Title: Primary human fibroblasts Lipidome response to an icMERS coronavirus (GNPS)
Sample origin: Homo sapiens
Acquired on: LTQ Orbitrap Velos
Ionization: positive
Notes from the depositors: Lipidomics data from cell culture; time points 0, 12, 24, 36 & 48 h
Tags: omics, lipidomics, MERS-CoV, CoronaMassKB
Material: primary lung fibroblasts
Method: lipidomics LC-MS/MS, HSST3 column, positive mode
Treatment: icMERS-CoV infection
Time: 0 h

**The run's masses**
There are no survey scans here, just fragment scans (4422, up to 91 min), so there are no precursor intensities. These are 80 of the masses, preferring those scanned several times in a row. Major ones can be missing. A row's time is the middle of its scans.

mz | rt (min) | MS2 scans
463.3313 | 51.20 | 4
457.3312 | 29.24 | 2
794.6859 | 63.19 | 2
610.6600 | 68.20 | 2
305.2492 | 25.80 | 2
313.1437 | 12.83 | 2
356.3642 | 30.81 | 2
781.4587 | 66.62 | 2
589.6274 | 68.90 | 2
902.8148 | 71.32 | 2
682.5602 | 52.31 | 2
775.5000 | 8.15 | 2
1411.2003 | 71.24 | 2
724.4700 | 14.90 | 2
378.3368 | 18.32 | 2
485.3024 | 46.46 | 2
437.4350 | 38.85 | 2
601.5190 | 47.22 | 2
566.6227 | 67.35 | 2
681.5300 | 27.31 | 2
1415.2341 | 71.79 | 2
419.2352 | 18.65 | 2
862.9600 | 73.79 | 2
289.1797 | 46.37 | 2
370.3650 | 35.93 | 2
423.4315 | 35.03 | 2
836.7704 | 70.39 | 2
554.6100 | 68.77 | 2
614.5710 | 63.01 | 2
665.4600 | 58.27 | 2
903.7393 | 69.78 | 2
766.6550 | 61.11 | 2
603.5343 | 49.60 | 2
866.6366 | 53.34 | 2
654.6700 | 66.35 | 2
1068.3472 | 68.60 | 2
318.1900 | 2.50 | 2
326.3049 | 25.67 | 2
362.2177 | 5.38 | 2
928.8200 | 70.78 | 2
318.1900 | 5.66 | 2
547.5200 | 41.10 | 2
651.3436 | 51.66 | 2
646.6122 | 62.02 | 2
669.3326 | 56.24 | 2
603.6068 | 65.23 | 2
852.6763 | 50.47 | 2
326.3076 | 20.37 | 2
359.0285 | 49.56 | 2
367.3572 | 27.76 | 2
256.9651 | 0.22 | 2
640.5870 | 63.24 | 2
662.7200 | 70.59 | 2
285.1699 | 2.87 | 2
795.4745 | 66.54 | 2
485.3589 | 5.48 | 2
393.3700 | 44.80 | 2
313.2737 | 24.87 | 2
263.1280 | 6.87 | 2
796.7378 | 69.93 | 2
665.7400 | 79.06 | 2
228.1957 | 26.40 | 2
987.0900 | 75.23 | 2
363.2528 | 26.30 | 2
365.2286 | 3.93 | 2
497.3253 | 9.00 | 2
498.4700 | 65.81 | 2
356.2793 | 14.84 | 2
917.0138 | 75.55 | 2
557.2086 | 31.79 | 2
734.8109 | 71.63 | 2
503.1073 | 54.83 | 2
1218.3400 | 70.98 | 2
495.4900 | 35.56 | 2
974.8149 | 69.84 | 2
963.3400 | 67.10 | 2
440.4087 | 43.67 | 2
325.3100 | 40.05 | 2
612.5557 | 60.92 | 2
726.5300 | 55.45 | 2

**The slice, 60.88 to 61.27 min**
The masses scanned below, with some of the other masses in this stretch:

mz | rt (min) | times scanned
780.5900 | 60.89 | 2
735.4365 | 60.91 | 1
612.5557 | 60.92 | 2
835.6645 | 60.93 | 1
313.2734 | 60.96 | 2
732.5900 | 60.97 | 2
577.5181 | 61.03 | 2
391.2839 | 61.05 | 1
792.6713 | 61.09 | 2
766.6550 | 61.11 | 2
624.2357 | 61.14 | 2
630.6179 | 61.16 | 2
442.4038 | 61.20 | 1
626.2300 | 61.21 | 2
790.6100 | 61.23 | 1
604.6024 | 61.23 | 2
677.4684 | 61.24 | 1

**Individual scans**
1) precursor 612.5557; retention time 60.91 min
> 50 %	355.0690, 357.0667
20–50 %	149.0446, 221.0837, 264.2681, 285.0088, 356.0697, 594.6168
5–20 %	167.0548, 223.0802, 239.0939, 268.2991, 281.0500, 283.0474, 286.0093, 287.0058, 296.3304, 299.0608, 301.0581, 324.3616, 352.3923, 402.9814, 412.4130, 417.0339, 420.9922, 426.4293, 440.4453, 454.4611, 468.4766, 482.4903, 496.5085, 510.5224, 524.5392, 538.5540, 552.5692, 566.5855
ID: Ion formula probably C37H74NO5+. A better scan would help confirm this.

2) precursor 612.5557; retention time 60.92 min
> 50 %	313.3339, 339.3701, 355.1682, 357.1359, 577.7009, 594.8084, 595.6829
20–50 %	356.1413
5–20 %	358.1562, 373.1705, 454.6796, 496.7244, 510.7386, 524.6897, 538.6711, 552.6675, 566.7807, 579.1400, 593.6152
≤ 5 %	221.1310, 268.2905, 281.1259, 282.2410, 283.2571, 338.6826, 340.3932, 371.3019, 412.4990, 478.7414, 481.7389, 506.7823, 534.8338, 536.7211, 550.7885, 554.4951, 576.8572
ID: Ion formula probably C37H74NO5+. Some main peaks are unassigned, so the spectrum may be mixed.

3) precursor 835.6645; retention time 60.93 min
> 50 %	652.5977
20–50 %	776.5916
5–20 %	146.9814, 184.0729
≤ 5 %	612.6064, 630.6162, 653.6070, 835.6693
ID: Likely formula C47H93N2O6P ([M+Na]+, ion C47H93N2NaO6P+). Likely class: Sphingolipids.
Peaks: 146.9814 C2H5NaO4P+; 776.5916 C44H84NNaO6P+ loss of C3H9N; 835.6693 C47H93N2NaO6P+ (precursor)

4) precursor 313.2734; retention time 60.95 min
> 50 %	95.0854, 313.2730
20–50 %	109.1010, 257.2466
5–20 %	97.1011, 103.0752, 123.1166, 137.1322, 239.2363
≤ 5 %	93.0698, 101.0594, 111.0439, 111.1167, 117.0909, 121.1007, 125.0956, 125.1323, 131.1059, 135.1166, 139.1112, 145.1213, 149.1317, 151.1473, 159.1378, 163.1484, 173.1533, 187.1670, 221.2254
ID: Probably MG 16:0, C19H38O4, as [M+H-H2O]+.
Peaks: 95.0854 C7H11+; 97.1011 C7H13+; 103.0752 C5H11O2+; 109.1010 C8H13+; 111.1167 C8H15+; 117.0909 C6H13O2+; 123.1166 C9H15+; 135.1166 C10H15+; 137.1322 C10H17+; 239.2363 C16H31O+ loss of C3H6O2; 257.2466 C16H33O2+ loss of C3H4O; 313.2730 C19H37O3+ (precursor)

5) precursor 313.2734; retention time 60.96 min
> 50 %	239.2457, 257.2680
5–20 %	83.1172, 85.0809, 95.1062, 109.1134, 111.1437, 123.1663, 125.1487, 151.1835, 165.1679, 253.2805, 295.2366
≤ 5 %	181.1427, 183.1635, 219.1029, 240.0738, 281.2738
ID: Ion formula C19H37O3+; adduct and structure open. A better scan would help confirm this. Some main peaks are unassigned, so the spectrum may be mixed.

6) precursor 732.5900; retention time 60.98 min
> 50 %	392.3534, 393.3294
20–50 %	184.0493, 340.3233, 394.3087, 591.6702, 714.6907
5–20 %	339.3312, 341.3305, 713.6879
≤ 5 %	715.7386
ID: Ion formula probably C41H83NO7P+. Likely class: Glycerophospholipids.
Peaks: 392.3534 C25H46NO2+

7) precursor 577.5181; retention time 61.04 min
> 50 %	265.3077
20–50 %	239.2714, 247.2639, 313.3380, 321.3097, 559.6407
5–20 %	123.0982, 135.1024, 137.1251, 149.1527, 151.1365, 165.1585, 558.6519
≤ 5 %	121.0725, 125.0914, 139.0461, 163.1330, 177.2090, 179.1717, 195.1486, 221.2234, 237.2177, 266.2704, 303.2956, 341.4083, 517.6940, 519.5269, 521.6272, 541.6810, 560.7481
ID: Ion formula C37H69O4+; adduct and structure open. A better scan would help confirm this.

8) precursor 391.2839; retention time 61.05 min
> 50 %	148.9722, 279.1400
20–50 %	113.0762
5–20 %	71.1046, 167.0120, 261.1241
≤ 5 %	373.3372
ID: Ion formula probably C24H39O4+. A better scan would help confirm this. Some main peaks are unassigned, so the spectrum may be mixed.

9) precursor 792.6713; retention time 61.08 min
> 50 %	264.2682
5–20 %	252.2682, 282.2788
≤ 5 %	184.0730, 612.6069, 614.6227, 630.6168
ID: A weak lead: HexCer 42:2;O2, C48H91NO8, [M+H-H2O]+.
Peaks: 252.2682 C17H34N+; 264.2682 C18H34N+; 282.2788 C18H36NO+; 614.6227 C42H80NO+

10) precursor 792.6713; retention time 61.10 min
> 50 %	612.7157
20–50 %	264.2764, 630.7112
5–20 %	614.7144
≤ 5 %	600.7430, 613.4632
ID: Ion formula probably C48H90NO7+. Some main peaks are unassigned, so the spectrum may be mixed.

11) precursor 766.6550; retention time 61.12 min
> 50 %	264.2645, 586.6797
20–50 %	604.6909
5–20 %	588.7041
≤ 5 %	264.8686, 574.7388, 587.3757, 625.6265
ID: Ion formula C46H88NO7+; adduct and structure open. A better scan would help confirm this. Some main peaks are unassigned, so the spectrum may be mixed.

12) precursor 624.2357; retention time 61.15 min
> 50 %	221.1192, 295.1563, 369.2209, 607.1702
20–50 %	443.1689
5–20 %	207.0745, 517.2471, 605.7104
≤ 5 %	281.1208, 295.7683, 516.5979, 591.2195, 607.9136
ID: Reads as siloxane background ion. A better scan would help confirm this.

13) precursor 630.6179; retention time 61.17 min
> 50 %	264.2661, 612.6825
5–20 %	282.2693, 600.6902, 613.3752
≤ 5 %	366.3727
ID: [M+H-H2O]+ of Cer 18:1;O2/24:1, C42H81NO3 (rule-based lipid annotation). Double-bond positions are not determined.

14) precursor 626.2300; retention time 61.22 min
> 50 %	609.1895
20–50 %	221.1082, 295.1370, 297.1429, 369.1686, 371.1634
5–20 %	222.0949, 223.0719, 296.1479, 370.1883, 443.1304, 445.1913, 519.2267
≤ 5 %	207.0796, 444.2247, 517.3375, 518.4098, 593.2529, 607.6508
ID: Reads as siloxane background ion. A better scan would help confirm this.

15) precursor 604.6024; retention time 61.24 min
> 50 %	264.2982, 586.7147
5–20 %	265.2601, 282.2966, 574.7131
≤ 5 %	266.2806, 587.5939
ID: Ion formula C40H78NO2+; adduct and structure open. A better scan would help confirm this. Some main peaks are unassigned, so the spectrum may be mixed.

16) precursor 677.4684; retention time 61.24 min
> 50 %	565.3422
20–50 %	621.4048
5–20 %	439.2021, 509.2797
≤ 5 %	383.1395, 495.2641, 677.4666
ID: Ion formula probably C43H66O4P+.
Peaks: 439.2021 C26H32O4P+; 509.2797 C31H42O4P+; 565.3422 C35H50O4P+; 621.4048 C39H58O4P+ loss of C4H8; 677.4666 C43H66O4P+ (precursor)

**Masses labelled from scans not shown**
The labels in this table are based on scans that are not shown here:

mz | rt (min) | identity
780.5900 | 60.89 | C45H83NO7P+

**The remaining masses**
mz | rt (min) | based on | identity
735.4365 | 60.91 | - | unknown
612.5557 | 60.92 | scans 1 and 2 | tentatively C37H74NO5+
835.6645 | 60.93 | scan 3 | probably C47H93N2O6P [M+Na]+
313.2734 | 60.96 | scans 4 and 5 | likely MG 16:0, C19H38O4 [M+H-H2O]+
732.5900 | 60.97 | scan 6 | tentatively C41H83NO7P+
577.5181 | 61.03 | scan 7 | probably C37H69O4+
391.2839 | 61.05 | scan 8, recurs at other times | tentatively C24H39O4+ (the spectrum may be mixed) (perhaps background, or a peak's tail)
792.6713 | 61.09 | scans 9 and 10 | tentatively HexCer 42:2;O2, C48H91NO8 [M+H-H2O]+
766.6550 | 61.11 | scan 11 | probably C46H88NO7+ (the spectrum may be mixed)
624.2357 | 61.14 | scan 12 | probably a siloxane background ion
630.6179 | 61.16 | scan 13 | Cer 18:1;O2/24:1, C42H81NO3 [M+H-H2O]+
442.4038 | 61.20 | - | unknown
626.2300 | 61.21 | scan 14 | probably a siloxane background ion
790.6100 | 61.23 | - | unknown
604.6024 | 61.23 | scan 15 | probably C40H78NO2+ (the spectrum may be mixed)
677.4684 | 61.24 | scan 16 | tentatively C43H66O4P+